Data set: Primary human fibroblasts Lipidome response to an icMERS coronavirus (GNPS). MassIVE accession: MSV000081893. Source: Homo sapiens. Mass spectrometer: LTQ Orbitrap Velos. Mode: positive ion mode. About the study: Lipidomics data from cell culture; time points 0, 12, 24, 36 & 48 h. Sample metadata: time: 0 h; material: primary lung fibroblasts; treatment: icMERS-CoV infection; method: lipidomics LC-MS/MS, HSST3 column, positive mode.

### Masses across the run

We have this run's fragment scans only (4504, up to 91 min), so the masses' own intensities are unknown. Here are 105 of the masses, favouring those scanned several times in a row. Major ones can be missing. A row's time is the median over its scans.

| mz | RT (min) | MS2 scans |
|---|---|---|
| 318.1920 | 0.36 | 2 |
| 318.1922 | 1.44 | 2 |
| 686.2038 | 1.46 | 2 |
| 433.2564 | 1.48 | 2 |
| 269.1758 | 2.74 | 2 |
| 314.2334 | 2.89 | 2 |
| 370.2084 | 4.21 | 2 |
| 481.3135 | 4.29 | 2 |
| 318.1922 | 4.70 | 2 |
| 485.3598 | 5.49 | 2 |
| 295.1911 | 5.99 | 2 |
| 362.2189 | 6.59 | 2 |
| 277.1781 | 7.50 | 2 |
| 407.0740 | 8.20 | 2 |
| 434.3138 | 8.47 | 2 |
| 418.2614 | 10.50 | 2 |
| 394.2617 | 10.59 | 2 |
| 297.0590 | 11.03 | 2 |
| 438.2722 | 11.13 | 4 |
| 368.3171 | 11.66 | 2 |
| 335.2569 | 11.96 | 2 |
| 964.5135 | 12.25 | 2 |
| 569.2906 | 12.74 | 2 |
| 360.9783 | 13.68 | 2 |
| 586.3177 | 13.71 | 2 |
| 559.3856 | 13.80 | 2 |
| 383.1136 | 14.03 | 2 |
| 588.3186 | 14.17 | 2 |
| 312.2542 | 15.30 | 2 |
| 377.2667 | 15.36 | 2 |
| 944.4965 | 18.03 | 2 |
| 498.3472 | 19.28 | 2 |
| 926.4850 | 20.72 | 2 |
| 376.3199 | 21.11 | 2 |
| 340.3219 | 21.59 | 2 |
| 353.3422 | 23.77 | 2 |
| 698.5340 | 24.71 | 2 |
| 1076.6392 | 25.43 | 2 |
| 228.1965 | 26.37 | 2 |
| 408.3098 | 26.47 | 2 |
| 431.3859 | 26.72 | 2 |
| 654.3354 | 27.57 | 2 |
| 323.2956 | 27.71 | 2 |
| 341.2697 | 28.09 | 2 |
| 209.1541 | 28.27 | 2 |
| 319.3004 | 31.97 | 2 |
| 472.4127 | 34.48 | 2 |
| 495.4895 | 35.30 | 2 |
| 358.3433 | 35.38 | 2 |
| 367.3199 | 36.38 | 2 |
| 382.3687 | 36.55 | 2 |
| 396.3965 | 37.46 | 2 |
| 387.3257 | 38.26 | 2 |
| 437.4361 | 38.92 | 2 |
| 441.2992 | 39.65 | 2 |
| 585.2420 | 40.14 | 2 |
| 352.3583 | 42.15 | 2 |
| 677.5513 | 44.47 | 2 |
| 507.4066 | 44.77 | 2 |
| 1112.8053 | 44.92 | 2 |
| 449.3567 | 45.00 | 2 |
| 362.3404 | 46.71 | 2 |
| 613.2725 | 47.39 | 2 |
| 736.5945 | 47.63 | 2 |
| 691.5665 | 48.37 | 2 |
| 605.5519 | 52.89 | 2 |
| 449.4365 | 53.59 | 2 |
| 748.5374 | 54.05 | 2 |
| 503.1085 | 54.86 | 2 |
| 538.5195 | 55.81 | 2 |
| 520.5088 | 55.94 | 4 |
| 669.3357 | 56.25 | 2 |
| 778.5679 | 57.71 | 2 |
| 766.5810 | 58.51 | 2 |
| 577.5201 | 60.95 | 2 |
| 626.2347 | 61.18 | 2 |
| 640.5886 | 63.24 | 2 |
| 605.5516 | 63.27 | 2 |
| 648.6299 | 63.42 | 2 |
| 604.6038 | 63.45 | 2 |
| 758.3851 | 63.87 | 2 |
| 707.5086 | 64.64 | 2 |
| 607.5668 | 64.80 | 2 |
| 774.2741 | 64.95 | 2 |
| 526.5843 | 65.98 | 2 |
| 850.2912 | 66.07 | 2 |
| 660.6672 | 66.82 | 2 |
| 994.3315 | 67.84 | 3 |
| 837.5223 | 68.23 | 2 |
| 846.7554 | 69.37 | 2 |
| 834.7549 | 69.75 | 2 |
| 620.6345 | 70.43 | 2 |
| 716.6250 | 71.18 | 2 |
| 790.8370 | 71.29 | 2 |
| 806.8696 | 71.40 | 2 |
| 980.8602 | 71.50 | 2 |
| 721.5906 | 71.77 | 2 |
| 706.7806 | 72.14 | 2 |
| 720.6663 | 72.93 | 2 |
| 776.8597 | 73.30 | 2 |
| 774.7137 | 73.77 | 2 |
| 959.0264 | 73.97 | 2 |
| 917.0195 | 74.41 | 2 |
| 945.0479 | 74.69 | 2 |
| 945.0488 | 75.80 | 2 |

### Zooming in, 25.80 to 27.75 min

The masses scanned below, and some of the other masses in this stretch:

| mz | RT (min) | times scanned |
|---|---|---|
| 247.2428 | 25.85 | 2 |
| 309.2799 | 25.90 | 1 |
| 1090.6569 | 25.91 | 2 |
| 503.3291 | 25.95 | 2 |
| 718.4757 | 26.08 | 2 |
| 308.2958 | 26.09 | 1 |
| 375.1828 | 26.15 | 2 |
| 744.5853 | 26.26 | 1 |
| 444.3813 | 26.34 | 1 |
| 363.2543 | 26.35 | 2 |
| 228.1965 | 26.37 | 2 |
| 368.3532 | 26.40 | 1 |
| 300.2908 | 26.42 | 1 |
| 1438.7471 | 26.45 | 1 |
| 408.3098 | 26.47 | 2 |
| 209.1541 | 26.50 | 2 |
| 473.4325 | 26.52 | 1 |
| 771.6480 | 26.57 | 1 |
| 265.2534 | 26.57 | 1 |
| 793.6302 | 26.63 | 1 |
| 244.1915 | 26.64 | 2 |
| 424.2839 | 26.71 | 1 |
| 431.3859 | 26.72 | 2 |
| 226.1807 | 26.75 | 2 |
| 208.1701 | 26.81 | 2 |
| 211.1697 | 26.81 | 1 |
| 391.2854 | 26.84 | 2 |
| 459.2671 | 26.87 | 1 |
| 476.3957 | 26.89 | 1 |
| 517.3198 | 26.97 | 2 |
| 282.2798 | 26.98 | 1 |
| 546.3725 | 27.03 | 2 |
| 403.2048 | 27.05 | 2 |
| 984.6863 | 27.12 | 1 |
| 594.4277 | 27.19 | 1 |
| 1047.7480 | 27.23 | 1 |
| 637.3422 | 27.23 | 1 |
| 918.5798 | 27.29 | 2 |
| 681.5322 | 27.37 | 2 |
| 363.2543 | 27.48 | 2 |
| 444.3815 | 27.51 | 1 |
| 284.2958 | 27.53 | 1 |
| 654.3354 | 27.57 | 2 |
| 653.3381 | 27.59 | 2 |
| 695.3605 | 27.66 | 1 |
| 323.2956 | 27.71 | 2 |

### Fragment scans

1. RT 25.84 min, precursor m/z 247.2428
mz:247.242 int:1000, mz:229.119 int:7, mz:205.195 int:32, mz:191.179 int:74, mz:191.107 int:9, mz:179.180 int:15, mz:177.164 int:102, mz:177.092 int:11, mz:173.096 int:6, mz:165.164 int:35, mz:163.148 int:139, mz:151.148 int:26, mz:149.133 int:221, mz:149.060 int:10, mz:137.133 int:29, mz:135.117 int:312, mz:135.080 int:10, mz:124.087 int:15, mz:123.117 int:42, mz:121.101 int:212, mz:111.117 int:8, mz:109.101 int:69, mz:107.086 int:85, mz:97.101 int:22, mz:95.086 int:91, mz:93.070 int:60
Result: The ion is C18H31+. (p = 1.00).
Annotated peaks:
  247.242: C18H31+ precursor
  205.195: C15H25+
  191.179: C14H23+
  179.180: C13H23+
  177.164: C13H21+
  165.164: C12H21+
  163.148: C12H19+
  151.148: C11H19+
  149.133: C11H17+
  137.133: C10H17+
  135.117: C10H15+
  123.117: C9H15+
  121.101: C9H13+
  109.101: C8H13+
  107.086: C8H11+
  97.101: C7H13+
  95.086: C7H11+
  93.070: C7H9+

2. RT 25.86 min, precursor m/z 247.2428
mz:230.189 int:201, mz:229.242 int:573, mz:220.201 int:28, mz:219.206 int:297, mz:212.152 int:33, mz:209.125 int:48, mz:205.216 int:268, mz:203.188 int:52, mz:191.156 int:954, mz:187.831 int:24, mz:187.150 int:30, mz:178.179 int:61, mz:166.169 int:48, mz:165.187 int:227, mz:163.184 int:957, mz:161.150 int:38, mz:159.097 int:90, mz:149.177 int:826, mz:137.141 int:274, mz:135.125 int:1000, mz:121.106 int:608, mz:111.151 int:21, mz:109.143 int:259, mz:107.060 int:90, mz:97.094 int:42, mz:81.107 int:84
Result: The ion is C18H31+. This scan alone may not settle the call. Some main peaks are unassigned, so the spectrum may be mixed.

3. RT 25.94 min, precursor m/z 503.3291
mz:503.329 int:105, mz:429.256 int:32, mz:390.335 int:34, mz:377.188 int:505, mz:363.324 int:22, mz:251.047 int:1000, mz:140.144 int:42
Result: Ion formula probably C30H48O4P+. (p = 0.78).
Structure candidates for C30H47O4P [M+H]+, most likely first:
  bis(4-nonylphenyl) hydrogen phosphate, CCCCCCCCCc1ccc(OP(=O)(O)Oc2ccc(CCCCCCCCC)cc2)cc1, p=46%
  dinonyl (2-phenylphenyl) phosphate, CCCCCCCCCOP(=O)(OCCCCCCCCC)Oc1ccccc1-c1ccccc1, p=7%
  bis[4-(6-methyloctan-3-yl)phenyl] hydrogen phosphate, CCC(C)CCC(CC)c1ccc(OP(=O)(O)Oc2ccc(C(CC)CCC(C)CC)cc2)cc1, p=6%
  octadecyl diphenyl phosphate, CCCCCCCCCCCCCCCCCCOP(=O)(Oc1ccccc1)Oc1ccccc1, p=3%
  not listed, p=38%
Annotated peaks:
  503.329: C30H48O4P+ precursor
  377.188: C21H30O4P+
  251.047: C12H12O4P+

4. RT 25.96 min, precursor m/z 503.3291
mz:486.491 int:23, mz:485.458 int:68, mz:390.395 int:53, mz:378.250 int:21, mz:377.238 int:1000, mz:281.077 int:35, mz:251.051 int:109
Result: Ion formula probably C30H48O4P+. This scan alone may not settle the call. Some main peaks are unassigned, so the spectrum may be mixed.

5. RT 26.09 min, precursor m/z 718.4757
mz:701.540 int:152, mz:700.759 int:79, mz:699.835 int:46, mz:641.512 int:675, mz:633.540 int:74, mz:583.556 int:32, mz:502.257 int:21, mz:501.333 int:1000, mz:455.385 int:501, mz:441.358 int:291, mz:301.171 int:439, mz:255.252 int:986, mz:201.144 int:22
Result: Ion formula probably C37H68NO12+. This scan alone may not settle the call. Some main peaks are unassigned, so the spectrum may be mixed.

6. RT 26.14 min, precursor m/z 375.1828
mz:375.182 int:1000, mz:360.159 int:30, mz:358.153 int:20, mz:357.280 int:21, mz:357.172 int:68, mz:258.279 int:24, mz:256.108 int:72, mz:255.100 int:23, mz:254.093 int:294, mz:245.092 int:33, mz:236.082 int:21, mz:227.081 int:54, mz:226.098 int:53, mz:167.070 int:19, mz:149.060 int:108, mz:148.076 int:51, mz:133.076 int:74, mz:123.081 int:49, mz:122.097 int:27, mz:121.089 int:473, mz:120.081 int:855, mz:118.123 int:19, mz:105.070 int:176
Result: C22H23N4O2+; most likely C22H22N4O2 as [M+H]+. No structure assigned. (p = 0.93).
Structure candidates for C22H22N4O2 [M+H]+, most likely first:
  4,6-bis[(2,4-dimethylphenyl)diazenyl]benzene-1,3-diol, Cc1ccc(N=Nc2cc(N=Nc3ccc(C)cc3C)c(O)cc2O)c(C)c1, p=10%
  Cc1ccc(NN=c2ccc(=O)c(=NNc3ccc(C)cc3C)c2=O)c(C)c1, p=10%
  not listed, p=80%
Annotated peaks:
  375.182: C22H23N4O2+ precursor
  357.172: C22H21N4O+
  256.108: C14H14N3O2+
  254.093: C14H12N3O2+
  227.081: C13H11N2O2+
  226.098: C13H12N3O+
  149.060: C9H9O2+
  148.076: C9H10NO+
  133.076: C8H9N2+
  123.081: C8H11O+
  121.089: C8H11N+•
  120.081: C8H10N+
  105.070: C8H9+

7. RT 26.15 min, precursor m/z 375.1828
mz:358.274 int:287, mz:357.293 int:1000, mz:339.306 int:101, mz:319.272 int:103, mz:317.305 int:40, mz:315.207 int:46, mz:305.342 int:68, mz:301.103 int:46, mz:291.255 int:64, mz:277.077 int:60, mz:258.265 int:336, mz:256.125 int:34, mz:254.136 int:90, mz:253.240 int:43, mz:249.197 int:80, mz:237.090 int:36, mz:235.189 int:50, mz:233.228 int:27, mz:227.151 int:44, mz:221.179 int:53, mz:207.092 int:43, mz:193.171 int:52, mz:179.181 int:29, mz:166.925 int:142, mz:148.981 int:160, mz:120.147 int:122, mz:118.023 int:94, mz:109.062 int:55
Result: The ion is C22H23N4O2+. This scan alone may not settle the call.

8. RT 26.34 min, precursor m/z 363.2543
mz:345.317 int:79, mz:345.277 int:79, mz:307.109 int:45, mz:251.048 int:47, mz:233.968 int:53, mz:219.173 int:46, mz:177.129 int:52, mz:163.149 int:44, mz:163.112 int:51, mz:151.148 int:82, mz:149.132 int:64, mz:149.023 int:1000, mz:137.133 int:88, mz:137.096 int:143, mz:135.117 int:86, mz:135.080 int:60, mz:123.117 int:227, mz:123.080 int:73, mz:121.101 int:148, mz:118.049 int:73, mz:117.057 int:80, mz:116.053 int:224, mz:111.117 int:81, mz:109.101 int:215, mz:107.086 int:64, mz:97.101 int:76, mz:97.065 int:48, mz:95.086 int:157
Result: C22H35O4+; most likely C22H34O4 as [M+H]+. No structure assigned. (p = 0.93). Likely class: Benzene and substituted derivatives.
Annotated peaks:
  163.149: C12H19+
  163.112: C11H15O+
  151.148: C11H19+
  149.132: C11H17+
  149.023: C8H5O3+
  137.133: C10H17+
  137.096: C9H13O+
  135.117: C10H15+
  135.080: C9H11O+
  123.117: C9H15+
  123.080: C8H11O+
  121.101: C9H13+
  111.117: C8H15+
  109.101: C8H13+
  107.086: C8H11+
  97.101: C7H13+
  97.065: C6H9O+
  95.086: C7H11+

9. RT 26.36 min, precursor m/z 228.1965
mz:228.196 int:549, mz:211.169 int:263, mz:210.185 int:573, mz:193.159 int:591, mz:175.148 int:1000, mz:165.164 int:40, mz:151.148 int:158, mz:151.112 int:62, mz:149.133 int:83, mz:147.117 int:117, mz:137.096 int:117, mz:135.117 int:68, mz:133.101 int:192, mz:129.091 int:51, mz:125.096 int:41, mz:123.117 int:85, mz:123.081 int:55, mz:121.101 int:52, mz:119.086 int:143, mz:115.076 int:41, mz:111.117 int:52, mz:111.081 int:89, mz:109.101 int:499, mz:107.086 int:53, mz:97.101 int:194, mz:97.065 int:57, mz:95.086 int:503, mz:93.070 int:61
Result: The ion is C13H26NO2+. (p = 1.00). Likely class: Fatty Acyls.
Annotated peaks:
  228.196: C13H26NO2+ precursor
  211.169: C13H23O2+
  210.185: C13H24NO+
  193.159: C13H21O+
  175.148: C13H19+
  165.164: C12H21+
  151.148: C11H19+
  151.112: C10H15O+
  149.133: C11H17+
  147.117: C11H15+
  135.117: C10H15+
  133.101: C10H13+
  129.091: C7H13O2+
  125.096: C8H13O+
  123.117: C9H15+
  123.081: C8H11O+
  121.101: C9H13+
  119.086: C9H11+
  115.076: C6H11O2+
  111.117: C8H15+
  111.081: C7H11O+
  109.101: C8H13+
  107.086: C8H11+
  97.101: C7H13+
  97.065: C6H9O+
  95.086: C7H11+
  93.070: C7H9+

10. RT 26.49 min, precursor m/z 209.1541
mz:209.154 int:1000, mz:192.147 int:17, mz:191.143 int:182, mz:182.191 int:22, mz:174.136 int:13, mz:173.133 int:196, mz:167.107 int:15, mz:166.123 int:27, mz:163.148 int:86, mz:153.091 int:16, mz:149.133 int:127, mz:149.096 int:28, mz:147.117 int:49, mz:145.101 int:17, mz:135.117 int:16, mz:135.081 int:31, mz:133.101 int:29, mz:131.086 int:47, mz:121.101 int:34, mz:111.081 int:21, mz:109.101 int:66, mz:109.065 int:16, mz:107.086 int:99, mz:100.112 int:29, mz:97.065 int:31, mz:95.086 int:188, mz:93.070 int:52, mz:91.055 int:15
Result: The ion is C13H21O2+. (p = 1.00).
Annotated peaks:
  209.154: C13H21O2+ precursor
  191.143: C13H19O+
  173.133: C13H17+
  167.107: C10H15O2+
  163.148: C12H19+
  153.091: C9H13O2+
  149.133: C11H17+
  149.096: C10H13O+
  147.117: C11H15+
  145.101: C11H13+
  135.117: C10H15+
  135.081: C9H11O+
  133.101: C10H13+
  131.086: C10H11+
  121.101: C9H13+
  111.081: C7H11O+
  109.101: C8H13+
  109.065: C7H9O+
  107.086: C8H11+
  97.065: C6H9O+
  95.086: C7H11+
  93.070: C7H9+
  91.055: C7H7+

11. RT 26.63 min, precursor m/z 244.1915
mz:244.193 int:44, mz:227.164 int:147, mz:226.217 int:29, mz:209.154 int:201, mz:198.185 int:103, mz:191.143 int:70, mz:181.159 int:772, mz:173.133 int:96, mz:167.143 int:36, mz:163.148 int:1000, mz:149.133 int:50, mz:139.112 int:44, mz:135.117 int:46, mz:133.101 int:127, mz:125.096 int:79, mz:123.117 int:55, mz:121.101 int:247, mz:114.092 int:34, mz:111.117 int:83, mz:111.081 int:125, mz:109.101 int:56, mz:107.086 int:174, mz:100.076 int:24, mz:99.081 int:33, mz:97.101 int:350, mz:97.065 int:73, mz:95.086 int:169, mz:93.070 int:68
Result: The ion is C13H26NO3+. (p = 1.00).
Annotated peaks:
  244.193: C13H26NO3+ precursor
  227.164: C13H23O3+
  209.154: C13H21O2+
  198.185: C12H24NO+
  191.143: C13H19O+
  181.159: C12H21O+
  173.133: C13H17+
  163.148: C12H19+
  149.133: C11H17+
  139.112: C9H15O+
  135.117: C10H15+
  133.101: C10H13+
  125.096: C8H13O+
  123.117: C9H15+
  121.101: C9H13+
  111.117: C8H15+
  111.081: C7H11O+
  109.101: C8H13+
  107.086: C8H11+
  97.101: C7H13+
  97.065: C6H9O+
  95.086: C7H11+
  93.070: C7H9+

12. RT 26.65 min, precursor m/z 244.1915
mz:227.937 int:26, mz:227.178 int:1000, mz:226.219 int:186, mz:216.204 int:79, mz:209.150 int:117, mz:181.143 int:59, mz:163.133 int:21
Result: The ion is C13H26NO3+. This scan alone may not settle the call. Some main peaks are unassigned, so the spectrum may be mixed.

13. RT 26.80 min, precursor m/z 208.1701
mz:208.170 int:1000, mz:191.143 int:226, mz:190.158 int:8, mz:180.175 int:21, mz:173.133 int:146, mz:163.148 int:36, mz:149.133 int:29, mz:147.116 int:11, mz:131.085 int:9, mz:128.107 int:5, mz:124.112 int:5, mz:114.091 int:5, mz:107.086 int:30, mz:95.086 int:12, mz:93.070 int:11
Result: The ion is C13H22NO+. (p = 0.99).
Annotated peaks:
  208.170: C13H22NO+ precursor
  191.143: C13H19O+
  180.175: C12H22N+
  173.133: C13H17+
  163.148: C12H19+
  149.133: C11H17+
  147.116: C11H15+
  107.086: C8H11+
  95.086: C7H11+
  93.070: C7H9+

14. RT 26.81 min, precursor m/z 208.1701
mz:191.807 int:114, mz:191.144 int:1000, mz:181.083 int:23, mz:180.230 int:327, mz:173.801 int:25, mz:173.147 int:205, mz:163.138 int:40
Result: Ion formula probably C13H22NO+. (p = 0.87).
Annotated peaks:
  191.144: C13H19O+

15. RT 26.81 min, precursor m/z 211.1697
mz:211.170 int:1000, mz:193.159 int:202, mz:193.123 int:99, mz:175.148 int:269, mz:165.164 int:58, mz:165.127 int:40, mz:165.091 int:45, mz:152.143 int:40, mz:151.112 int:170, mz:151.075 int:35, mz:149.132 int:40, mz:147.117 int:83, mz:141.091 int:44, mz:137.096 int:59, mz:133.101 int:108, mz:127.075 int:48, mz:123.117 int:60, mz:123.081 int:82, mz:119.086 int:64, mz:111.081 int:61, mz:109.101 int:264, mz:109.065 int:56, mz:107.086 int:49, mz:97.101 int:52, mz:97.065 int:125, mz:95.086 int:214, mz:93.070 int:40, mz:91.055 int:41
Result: Ion formula probably C13H23O2+. (p = 0.90).
Annotated peaks:
  211.170: C13H23O2+ precursor
  193.159: C13H21O+
  175.148: C13H19+
  165.164: C12H21+
  165.127: C11H17O+
  151.112: C10H15O+
  149.132: C11H17+
  147.117: C11H15+
  141.091: C8H13O2+
  137.096: C9H13O+
  133.101: C10H13+
  127.075: C7H11O2+
  123.117: C9H15+
  123.081: C8H11O+
  111.081: C7H11O+
  109.101: C8H13+
  109.065: C7H9O+
  107.086: C8H11+
  97.101: C7H13+
  97.065: C6H9O+
  95.086: C7H11+
  93.070: C7H9+
  91.055: C7H7+

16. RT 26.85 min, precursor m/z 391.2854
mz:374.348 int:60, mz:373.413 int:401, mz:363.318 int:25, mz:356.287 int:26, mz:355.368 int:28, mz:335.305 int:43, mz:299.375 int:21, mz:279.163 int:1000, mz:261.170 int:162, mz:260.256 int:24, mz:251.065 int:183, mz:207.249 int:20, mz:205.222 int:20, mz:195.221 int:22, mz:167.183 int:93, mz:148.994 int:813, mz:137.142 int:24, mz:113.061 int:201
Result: Ion formula probably C24H39O4+. Some main peaks are unassigned, so the spectrum may be mixed.

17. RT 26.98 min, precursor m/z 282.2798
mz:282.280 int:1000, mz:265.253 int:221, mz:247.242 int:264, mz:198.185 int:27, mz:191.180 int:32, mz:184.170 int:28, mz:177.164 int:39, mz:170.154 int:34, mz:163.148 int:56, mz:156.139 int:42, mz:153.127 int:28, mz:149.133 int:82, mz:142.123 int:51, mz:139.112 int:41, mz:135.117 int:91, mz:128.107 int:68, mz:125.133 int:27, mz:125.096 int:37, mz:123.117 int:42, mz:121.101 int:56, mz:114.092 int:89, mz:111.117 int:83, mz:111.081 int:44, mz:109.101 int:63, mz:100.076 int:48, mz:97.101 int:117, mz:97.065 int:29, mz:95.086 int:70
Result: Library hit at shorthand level: FA 18:1 amide | C18H35NO | [M+H]+. The chain is known only by its carbons and double bonds. Compound class: fatty acid amide.
Annotated peaks:
  282.280: C18H36NO+ precursor
  265.253: C18H33O+
  247.242: C18H31+
  198.185: C12H24NO+
  184.170: C11H22NO+
  170.154: C10H20NO+
  156.139: C9H18NO+
  153.127: C10H17O+
  149.133: C11H17+
  142.123: C8H16NO+
  139.112: C9H15O+
  135.117: C10H15+
  128.107: C7H14NO+
  125.133: C9H17+
  125.096: C8H13O+
  123.117: C9H15+
  121.101: C9H13+
  114.092: C6H12NO+
  111.117: C8H15+
  111.081: C7H11O+
  109.101: C8H13+
  100.076: C5H10NO+
  97.101: C7H13+
  97.065: C6H9O+
  95.086: C7H11+

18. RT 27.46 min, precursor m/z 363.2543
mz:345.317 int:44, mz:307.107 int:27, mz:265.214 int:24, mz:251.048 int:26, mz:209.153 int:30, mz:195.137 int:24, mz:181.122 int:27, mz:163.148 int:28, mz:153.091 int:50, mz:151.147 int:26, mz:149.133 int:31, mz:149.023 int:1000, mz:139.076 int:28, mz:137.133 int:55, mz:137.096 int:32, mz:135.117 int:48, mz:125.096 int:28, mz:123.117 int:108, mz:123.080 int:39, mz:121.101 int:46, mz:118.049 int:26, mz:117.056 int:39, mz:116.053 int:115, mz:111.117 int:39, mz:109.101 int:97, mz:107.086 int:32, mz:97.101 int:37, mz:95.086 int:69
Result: C22H35O4+; most likely C22H34O4 as [M+H]+. No structure assigned. (p = 0.95). Likely class: Benzene and substituted derivatives.
Annotated peaks:
  153.091: C9H13O2+
  149.023: C8H5O3+
  137.133: C10H17+
  135.117: C10H15+
  123.117: C9H15+
  121.101: C9H13+
  109.101: C8H13+
  95.086: C7H11+

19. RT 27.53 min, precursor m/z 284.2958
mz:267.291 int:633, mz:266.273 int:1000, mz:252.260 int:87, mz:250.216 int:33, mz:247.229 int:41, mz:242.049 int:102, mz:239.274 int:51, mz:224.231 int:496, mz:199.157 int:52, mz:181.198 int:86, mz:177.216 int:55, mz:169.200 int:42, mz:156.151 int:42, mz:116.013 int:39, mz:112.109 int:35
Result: Ion formula probably C18H38NO+.

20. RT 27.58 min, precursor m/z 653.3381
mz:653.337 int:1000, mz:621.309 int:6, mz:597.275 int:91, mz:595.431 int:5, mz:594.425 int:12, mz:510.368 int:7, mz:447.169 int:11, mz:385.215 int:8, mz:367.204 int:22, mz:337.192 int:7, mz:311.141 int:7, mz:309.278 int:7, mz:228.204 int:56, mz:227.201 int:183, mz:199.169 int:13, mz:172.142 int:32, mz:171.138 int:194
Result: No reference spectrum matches. Ranked ion formulas (unconfirmed): C43H45N2O4+ 0.08. Neutral losses: C4H8 to 597.275.

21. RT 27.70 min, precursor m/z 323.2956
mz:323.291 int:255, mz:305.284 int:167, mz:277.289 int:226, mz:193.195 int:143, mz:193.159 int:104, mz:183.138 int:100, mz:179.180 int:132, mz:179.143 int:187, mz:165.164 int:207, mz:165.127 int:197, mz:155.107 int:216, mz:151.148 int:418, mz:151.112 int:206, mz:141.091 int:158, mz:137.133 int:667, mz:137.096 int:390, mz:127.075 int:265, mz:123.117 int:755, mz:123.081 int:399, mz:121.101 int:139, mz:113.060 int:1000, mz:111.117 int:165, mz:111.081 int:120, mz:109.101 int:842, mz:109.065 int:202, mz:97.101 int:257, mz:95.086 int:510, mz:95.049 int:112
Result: C21H39O2+; most likely C21H38O2 as [M+H]+. No structure assigned. (p = 0.81).
Annotated peaks:
  323.291: C21H39O2+ precursor
  305.284: C21H37O+
  277.289: C20H37+
  193.195: C14H25+
  193.159: C13H21O+
  183.138: C11H19O2+
  179.180: C13H23+
  179.143: C12H19O+
  165.164: C12H21+
  165.127: C11H17O+
  155.107: C9H15O2+
  151.148: C11H19+
  151.112: C10H15O+
  141.091: C8H13O2+
  137.133: C10H17+
  137.096: C9H13O+
  127.075: C7H11O2+
  123.117: C9H15+
  123.081: C8H11O+
  121.101: C9H13+
  113.060: C6H9O2+
  111.117: C8H15+
  111.081: C7H11O+
  109.101: C8H13+
  109.065: C7H9O+
  97.101: C7H13+
  95.086: C7H11+
  95.049: C6H7O+

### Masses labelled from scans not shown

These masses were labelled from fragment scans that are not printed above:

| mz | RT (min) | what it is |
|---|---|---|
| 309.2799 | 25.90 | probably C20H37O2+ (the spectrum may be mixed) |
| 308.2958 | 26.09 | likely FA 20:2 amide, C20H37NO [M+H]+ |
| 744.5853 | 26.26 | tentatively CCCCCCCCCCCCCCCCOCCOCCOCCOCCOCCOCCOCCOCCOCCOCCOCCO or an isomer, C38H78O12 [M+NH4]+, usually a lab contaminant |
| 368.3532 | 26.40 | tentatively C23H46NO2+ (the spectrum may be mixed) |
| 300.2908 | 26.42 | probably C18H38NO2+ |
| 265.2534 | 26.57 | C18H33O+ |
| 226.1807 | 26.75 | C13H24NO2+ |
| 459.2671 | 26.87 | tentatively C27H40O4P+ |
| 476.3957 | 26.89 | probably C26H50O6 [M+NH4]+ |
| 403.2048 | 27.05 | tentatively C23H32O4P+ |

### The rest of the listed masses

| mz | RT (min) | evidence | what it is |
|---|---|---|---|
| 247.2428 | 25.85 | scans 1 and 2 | C18H31+ |
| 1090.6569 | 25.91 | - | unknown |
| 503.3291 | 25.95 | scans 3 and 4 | tentatively C30H48O4P+ |
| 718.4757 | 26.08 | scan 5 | tentatively C37H68NO12+ (the spectrum may be mixed) |
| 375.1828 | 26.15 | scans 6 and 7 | probably C22H22N4O2 [M+H]+ |
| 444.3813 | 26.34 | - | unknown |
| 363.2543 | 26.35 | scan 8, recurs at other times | probably C22H34O4 [M+H]+ (perhaps background, or a peak's tail) |
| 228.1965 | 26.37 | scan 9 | C13H26NO2+ |
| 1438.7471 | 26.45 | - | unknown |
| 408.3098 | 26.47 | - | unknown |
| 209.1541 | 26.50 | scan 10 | C13H21O2+ |
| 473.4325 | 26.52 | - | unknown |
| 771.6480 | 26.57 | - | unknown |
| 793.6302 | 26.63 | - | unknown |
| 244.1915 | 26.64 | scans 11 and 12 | C13H26NO3+ |
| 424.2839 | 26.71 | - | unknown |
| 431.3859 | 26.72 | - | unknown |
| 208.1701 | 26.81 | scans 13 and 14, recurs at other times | C13H22NO+ (perhaps background, or a peak's tail) |
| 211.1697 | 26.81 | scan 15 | tentatively C13H23O2+ |
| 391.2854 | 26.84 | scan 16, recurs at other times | tentatively C24H39O4+ (the spectrum may be mixed) (perhaps background, or a peak's tail) |
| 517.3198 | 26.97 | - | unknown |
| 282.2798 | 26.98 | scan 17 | putatively FA 18:1 amide, C18H35NO [M+H]+, usually a lab contaminant |
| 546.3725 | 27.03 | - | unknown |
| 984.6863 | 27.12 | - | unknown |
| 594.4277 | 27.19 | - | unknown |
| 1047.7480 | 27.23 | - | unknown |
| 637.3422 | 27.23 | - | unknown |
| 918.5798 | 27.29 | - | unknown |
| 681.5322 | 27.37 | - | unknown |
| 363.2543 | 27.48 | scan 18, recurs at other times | probably C22H34O4 [M+H]+ (perhaps background, or a peak's tail) |
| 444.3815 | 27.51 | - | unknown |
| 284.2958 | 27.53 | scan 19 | tentatively C18H38NO+ |
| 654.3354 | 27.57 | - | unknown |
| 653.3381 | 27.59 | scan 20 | unknown |
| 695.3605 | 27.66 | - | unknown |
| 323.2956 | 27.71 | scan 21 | probably C21H38O2 [M+H]+ |